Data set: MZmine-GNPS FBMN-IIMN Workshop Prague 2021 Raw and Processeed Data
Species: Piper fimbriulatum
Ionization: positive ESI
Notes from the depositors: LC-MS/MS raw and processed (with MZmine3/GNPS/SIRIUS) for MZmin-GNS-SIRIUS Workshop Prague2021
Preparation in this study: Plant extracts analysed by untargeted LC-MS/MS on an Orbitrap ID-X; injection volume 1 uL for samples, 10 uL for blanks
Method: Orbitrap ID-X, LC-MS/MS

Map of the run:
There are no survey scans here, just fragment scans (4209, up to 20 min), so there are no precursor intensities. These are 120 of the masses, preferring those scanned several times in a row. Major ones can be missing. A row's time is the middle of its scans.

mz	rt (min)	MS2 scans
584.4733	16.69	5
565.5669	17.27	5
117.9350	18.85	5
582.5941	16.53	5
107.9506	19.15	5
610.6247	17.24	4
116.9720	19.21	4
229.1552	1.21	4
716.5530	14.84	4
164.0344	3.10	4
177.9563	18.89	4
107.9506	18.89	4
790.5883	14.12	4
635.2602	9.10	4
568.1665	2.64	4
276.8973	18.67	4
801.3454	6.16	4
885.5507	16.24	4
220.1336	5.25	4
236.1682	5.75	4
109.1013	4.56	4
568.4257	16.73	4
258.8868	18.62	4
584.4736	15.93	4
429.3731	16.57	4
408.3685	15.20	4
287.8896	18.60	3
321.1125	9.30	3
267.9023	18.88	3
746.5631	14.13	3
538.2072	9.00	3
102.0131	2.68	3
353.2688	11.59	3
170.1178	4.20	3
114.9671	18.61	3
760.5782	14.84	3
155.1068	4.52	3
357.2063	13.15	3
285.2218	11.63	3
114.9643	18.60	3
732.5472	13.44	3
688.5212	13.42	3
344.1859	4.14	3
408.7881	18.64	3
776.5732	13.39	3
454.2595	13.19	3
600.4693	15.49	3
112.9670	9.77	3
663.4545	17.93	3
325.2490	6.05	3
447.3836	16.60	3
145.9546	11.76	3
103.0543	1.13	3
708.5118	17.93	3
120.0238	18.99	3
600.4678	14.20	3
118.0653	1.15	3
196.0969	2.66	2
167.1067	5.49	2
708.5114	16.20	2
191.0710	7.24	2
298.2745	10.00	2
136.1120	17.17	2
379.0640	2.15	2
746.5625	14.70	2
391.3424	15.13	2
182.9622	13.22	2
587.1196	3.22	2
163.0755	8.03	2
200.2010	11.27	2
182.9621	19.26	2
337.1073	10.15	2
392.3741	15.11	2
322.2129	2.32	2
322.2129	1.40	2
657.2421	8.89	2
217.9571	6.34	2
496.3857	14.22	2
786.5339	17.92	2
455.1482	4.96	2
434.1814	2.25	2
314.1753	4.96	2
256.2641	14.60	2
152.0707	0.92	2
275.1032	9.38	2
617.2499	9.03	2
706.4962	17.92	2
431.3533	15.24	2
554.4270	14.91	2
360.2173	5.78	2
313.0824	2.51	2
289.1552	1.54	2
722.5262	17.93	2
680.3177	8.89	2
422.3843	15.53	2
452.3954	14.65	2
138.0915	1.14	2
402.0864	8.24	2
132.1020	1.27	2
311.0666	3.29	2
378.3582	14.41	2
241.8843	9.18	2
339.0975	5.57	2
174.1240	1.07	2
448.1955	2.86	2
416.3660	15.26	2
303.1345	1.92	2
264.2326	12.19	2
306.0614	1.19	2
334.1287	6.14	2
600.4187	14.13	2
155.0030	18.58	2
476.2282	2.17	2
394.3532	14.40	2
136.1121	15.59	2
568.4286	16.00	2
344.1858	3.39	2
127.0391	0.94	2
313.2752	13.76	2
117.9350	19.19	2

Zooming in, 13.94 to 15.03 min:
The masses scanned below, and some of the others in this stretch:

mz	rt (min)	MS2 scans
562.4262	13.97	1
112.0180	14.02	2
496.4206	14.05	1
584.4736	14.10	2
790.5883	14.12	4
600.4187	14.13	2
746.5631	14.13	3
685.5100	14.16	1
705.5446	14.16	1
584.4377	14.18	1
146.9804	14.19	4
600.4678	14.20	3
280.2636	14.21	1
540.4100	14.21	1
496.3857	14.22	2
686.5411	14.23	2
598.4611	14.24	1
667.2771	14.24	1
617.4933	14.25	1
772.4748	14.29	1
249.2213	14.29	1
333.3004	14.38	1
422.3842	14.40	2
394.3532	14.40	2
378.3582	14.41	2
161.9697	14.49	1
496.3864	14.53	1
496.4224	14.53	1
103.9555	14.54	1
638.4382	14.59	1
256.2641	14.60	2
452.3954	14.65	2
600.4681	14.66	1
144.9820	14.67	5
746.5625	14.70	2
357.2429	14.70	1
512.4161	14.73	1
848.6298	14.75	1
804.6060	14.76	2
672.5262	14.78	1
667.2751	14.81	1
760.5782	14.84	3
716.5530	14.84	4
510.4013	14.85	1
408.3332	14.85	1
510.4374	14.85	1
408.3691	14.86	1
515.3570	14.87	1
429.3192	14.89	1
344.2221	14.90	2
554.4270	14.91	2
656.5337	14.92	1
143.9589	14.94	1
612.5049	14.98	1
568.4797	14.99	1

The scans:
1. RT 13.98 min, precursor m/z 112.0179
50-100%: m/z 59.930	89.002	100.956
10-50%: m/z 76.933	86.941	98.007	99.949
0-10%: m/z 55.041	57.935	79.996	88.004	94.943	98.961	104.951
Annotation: Likely inorganic or metal-containing ion. Confidence 0.80.

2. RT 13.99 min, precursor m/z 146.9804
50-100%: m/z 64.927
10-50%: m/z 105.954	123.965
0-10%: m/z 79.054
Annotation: Likely inorganic or metal-containing ion. This scan alone may not settle the call. Confidence 0.78.

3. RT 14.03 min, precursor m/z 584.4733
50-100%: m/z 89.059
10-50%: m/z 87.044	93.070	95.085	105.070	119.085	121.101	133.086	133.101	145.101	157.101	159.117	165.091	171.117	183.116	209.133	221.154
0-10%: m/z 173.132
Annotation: Ion formula probably C30H66NO9+. This scan alone may not settle the call. Confidence 0.65.
Assigned peaks:
  87.044 = C4H7O2+
  89.059 = C4H9O2+
  93.070 = C7H9+
  95.085 = C7H11+
  105.070 = C8H9+
  119.085 = C9H11+
  121.101 = C9H13+
  133.086 = C6H13O3+
  133.101 = C10H13+
  145.101 = C11H13+
  157.101 = C12H13+
  159.117 = C12H15+
  165.091 = C10H13O2+
  171.117 = C13H15+
  173.132 = C13H17+
  183.116 = C14H15+
  209.133 = C16H17+
  221.154 = C14H21O2+
Structure candidates for C30H62O9 [M+NH4]+, most likely first:
  CCCCCCCCCCCCCCOCCOCCOCCOCCOCCOCCOCCOCCO (25%)
  something else (75%)

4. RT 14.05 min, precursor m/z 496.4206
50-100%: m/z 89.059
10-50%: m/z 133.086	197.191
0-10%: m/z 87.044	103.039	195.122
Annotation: C26H58NO7+; most likely C26H54O7 as [M+NH4]+. No structure assigned. Confidence 0.87.
Assigned peaks:
  87.044 = C4H7O2+
  103.039 = C4H7O3+
  195.122 = C8H19O5+

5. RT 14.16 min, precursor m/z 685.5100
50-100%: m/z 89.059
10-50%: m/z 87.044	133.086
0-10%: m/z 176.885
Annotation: Ion formula probably C35H73O12+. Another ion of the same compound would help confirm this. Confidence 0.67.
Assigned peaks:
  87.044 = C4H7O2+
  89.059 = C4H9O2+
  133.086 = C6H13O3+

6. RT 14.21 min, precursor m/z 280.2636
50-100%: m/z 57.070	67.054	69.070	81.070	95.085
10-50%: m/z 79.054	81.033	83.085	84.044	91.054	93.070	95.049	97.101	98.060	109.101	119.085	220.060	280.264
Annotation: Tentatively the lipid FA 14:2 amide of isobutylamine (C18H33NO, [M+H]+). Confidence 0.67.
Assigned peaks:
  57.070 = C4H9+
  67.054 = C5H7+
  69.070 = C5H9+
  79.054 = C6H7+
  81.033 = C5H5O+
  81.070 = C6H9+
  83.085 = C6H11+
  84.044 = C4H6NO+
  91.054 = C7H7+
  93.070 = C7H9+
  95.049 = C6H7O+
  95.085 = C7H11+
  97.101 = C7H13+
  98.060 = C5H8NO+
  109.101 = C8H13+
  119.085 = C9H11+
  280.264 = precursor

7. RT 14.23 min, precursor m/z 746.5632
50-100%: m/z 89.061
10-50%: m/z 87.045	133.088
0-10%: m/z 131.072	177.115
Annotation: Ion formula probably C37H80NO13+. The call may need more than this one scan.

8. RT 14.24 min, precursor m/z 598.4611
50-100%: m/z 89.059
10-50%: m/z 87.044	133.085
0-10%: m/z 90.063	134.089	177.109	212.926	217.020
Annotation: By mass alone: 133.085 C6H13O3+, 89.059 C4H9O2+, 87.044 C4H7O2+. Often a marker: 133.085 (polyethylene glycol unit), 89.059 (polyethylene glycol unit); isomers are possible.

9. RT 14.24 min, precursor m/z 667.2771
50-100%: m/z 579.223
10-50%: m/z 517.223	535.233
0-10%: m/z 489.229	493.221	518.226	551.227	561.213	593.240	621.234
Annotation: Neutral losses: C5H8O4 to 535.233. Ranked ion formulas (unconfirmed): C37H39N4O8+, score 0.11.

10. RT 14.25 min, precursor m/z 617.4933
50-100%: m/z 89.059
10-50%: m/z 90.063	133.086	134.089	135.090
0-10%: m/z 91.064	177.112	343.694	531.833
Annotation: By mass alone: 133.086 C6H13O3+, 89.059 C4H9O2+. Often a marker: 133.086 (polyethylene glycol unit), 89.059 (polyethylene glycol unit); isomers are possible.

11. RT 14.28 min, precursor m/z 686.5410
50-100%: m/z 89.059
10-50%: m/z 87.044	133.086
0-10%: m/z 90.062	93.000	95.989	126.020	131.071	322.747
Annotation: C35H76NO11+; most likely C35H72O11 as [M+NH4]+. No structure assigned. Confidence 0.88.
Assigned peaks:
  87.044 = C4H7O2+
  89.059 = C4H9O2+
  131.071 = C6H11O3+
  133.086 = C6H13O3+
Structure candidates for C35H72O11 [M+NH4]+, most likely first:
  CCCCCCCCCCCCCCCOCCOCCOCCOCCOCCOCCOCCOCCOCCOCCO (33%)
  CCCCCCCCCCCCCC(C)OCCOCCOCCOCCOCCOCCOCCOCCOCCOCCO (in silico) (4%)
  something else (63%)

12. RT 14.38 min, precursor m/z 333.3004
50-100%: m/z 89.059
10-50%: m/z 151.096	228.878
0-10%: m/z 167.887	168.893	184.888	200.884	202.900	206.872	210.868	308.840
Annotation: [M+H]+ of C19H40O4; a weak lead is 2-[2-(2-tridecoxyethoxy)ethoxy]ethanol, CCCCCCCCCCCCCOCCOCCOCCO or something close to it. Confidence 0.67.
Assigned peaks:
  151.096 = C6H15O4+

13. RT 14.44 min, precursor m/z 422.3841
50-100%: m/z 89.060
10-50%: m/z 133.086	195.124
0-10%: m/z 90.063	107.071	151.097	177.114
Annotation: C23H52NO5+; most likely C23H48O5 as [M+NH4]+. No structure assigned. This scan alone may not settle the call. Confidence 0.86.
Assigned peaks:
  107.071 = C4H11O3+
Structure candidates for C23H48O5 [M+NH4]+, most likely first:
  2-[2-[2-(2-pentadecoxyethoxy)ethoxy]ethoxy]ethanol, CCCCCCCCCCCCCCCOCCOCCOCCOCCO (39%)
  something else (61%)

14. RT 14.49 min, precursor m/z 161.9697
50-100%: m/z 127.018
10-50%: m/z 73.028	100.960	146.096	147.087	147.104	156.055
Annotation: Unknown.

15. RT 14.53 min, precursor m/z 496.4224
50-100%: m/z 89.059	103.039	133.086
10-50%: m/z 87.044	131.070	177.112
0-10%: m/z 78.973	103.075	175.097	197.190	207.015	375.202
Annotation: [M+NH4]+ of C26H54O7; a weak lead is 3,6,9,12,15,18-Hexaoxadotriacontan-1-ol, CCCCCCCCCCCCCCOCCOCCOCCOCCOCCOCCO or something close to it. Confidence 0.51. Class: Organooxygen compounds.
Assigned peaks:
  87.044 = C4H7O2+
  103.039 = C4H7O3+
  103.075 = C5H11O2+
  131.070 = C6H11O3+
  197.190 = C13H25O+
Structure candidates for C26H54O7 [M+NH4]+, most likely first:
  3,6,9,12,15,18-Hexaoxadotriacontan-1-ol, CCCCCCCCCCCCCCOCCOCCOCCOCCOCCOCCO (40%)
  something else (60%)

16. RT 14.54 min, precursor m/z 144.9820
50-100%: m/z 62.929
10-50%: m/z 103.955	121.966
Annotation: Likely inorganic or metal-containing ion. Confidence 0.80.

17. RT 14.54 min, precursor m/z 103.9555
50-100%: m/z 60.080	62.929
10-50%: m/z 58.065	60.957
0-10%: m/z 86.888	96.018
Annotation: Unassigned.

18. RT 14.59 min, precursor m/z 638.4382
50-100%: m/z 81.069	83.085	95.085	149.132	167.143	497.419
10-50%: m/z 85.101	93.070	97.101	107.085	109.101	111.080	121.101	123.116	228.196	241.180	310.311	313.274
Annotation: Tentatively the lipid PE 27:0;O (C32H64NO9P, [M+H]+). Confidence 0.78.
Assigned peaks:
  81.069 = C6H9+
  83.085 = C6H11+
  85.101 = C6H13+
  93.070 = C7H9+
  95.085 = C7H11+
  97.101 = C7H13+
  107.085 = C8H11+
  109.101 = C8H13+
  111.080 = C7H11O+
  121.101 = C9H13+
  123.116 = C9H15+
  149.132 = C11H17+
  167.143 = C11H19O+
  228.196 = C13H26NO2+
  241.180 = C14H25O3+
  497.419 = C30H57O5+

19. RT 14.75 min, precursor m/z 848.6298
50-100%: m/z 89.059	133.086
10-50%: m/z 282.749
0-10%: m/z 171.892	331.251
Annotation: By mass alone: 133.086 C6H13O3+, 89.059 C4H9O2+. Often a marker: 133.086 (polyethylene glycol unit), 89.059 (polyethylene glycol unit); isomers are possible.

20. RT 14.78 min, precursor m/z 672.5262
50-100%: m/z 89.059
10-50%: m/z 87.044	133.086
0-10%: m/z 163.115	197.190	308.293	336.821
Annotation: C34H74NO11+; most likely C34H70O11 as [M+NH4]+. No structure assigned. Confidence 0.89.
Assigned peaks:
  87.044 = C4H7O2+
  89.059 = C4H9O2+
  133.086 = C6H13O3+
  197.190 = C13H25O+
Structure candidates for C34H70O11 [M+NH4]+, most likely first:
  CCCCCCCCCCCCCCOCCOCCOCCOCCOCCOCCOCCOCCOCCOCCO (28%)
  CCCCCCCCCCCCC(C)OCCOCCOCCOCCOCCOCCOCCOCCOCCOCCO (in silico) (5%)
  something else (67%)

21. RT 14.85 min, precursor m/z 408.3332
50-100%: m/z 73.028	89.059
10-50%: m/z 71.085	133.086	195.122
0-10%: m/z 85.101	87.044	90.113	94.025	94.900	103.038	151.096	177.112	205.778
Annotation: [M+NH4]+ of C21H42O6; a weak lead is 2-[2-[2-(2-dodecoxyethoxy)ethoxy]ethoxy]ethyl formate, CCCCCCCCCCCCOCCOCCOCCOCCOC=O or something close to it. Confidence 0.68.
Assigned peaks:
  71.085 = C5H11+
  73.028 = C3H5O2+
  85.101 = C6H13+
  87.044 = C4H7O2+
  103.038 = C4H7O3+
  151.096 = C6H15O4+
  195.122 = C8H19O5+

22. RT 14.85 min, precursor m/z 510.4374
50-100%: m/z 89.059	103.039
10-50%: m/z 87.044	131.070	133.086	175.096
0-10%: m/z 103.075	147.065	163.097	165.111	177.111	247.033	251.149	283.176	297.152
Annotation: [M+NH4]+ of C27H56O7; a weak lead is CCCCCCCCCCCCCCCOCCOCCOCCOCCOCCOCCO or something close to it. Confidence 0.68. Class: Organooxygen compounds.
Assigned peaks:
  87.044 = C4H7O2+
  103.039 = C4H7O3+
  103.075 = C5H11O2+
  131.070 = C6H11O3+
  147.065 = C6H11O4+
  175.096 = C8H15O4+

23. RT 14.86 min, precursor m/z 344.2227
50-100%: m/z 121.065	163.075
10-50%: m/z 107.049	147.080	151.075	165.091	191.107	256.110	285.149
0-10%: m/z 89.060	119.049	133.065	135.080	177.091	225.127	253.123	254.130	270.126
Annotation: Ion formula probably C21H30NO3+. Confidence 0.64.
Assigned peaks:
  107.049 = C7H7O+
  119.049 = C8H7O+
  121.065 = C8H9O+
  133.065 = C9H9O+
  135.080 = C9H11O+
  147.080 = C10H11O+
  151.075 = C9H11O2+
  163.075 = C10H11O2+
  165.091 = C10H13O2+
  177.091 = C11H13O2+
  191.107 = C12H15O2+
  225.127 = C16H17O+
  285.149 = C18H21O3+ loss of C3H9N

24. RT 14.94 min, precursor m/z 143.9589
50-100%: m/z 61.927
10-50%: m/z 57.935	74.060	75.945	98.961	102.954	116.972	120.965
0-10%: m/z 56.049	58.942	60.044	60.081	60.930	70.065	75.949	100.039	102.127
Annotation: Likely inorganic or metal-containing ion. Confidence 0.80.

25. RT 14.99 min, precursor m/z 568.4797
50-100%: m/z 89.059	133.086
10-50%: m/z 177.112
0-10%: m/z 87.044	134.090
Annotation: [M+NH4]+ of C30H62O8; a weak lead is CCCCCCCCCCCCCCCCOCCOCCOCCOCCOCCOCCOCCO or something close to it. Confidence 0.51.
Assigned peaks:
  87.044 = C4H7O2+

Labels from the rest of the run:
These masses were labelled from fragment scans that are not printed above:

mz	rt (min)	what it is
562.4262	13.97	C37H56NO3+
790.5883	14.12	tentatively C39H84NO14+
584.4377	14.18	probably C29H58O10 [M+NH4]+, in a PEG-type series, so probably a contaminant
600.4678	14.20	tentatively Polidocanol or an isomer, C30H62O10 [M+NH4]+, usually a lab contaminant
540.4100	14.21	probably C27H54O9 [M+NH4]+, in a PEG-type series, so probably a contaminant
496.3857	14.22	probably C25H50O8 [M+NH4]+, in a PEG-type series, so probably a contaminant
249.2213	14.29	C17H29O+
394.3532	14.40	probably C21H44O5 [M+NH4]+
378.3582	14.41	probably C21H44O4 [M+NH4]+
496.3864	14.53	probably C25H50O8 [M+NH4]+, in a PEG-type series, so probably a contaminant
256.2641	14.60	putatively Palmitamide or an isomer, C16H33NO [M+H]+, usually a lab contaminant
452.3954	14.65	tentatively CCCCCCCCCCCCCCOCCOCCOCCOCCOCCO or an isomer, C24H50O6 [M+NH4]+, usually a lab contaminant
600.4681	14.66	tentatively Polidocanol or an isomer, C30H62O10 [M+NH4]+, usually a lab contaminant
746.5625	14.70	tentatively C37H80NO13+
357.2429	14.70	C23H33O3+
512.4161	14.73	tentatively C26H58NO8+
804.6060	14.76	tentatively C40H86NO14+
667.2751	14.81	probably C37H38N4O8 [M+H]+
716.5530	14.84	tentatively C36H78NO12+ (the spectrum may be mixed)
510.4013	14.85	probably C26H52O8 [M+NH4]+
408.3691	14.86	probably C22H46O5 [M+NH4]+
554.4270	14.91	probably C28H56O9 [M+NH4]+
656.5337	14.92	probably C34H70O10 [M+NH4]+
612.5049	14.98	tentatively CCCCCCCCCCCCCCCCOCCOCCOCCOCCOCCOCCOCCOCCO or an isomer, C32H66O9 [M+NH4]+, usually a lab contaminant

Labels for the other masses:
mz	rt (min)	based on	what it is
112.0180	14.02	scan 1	probably an inorganic or metal-containing ion
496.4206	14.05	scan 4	probably C26H54O7 [M+NH4]+
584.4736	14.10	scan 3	tentatively C30H66NO9+
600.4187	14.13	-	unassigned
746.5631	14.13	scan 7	tentatively C37H80NO13+
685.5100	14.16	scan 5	tentatively C35H73O12+
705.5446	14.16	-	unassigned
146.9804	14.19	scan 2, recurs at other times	probably an inorganic or metal-containing ion (perhaps background, or a peak's tail)
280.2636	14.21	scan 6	tentatively FA 14:2 amide of isobutylamine, C18H33NO [M+H]+
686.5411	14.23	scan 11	probably C35H72O11 [M+NH4]+
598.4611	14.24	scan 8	unassigned
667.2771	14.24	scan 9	unassigned
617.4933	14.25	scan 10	unassigned
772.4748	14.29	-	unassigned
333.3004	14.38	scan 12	tentatively 2-[2-(2-tridecoxyethoxy)ethoxy]ethanol or an isomer, C19H40O4 [M+H]+, usually a lab contaminant
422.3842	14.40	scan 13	probably C23H48O5 [M+NH4]+
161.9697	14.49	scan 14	unassigned
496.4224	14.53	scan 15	tentatively 3,6,9,12,15,18-Hexaoxadotriacontan-1-ol or an isomer, C26H54O7 [M+NH4]+, usually a lab contaminant
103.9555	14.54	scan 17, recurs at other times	unassigned (perhaps background, or a peak's tail)
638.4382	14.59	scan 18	tentatively PE 27:0;O, C32H64NO9P [M+H]+
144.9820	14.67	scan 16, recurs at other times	probably an inorganic or metal-containing ion (perhaps background, or a peak's tail)
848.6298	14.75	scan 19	unassigned
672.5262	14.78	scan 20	probably C34H70O11 [M+NH4]+
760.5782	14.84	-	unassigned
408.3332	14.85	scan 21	tentatively 2-[2-[2-(2-dodecoxyethoxy)ethoxy]ethoxy]ethyl formate or an isomer, C21H42O6 [M+NH4]+, usually a lab contaminant
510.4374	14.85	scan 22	tentatively CCCCCCCCCCCCCCCOCCOCCOCCOCCOCCOCCO or an isomer, C27H56O7 [M+NH4]+, usually a lab contaminant
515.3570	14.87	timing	probably [M+Na]+ of the molecule that gives 510.4013 (C26H52O8)
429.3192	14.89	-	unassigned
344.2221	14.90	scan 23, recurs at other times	tentatively C21H30NO3+ (perhaps background, or a peak's tail)
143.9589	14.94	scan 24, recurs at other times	probably an inorganic or metal-containing ion (perhaps background, or a peak's tail)
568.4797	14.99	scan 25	tentatively CCCCCCCCCCCCCCCCOCCOCCOCCOCCOCCOCCOCCO or an isomer, C30H62O8 [M+NH4]+, usually a lab contaminant

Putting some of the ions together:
- At 14.85 min, 2 masses probably come from one molecule, C26H52O8: 510.4013 [M+NH4]+ and 515.3570 [M+Na]+.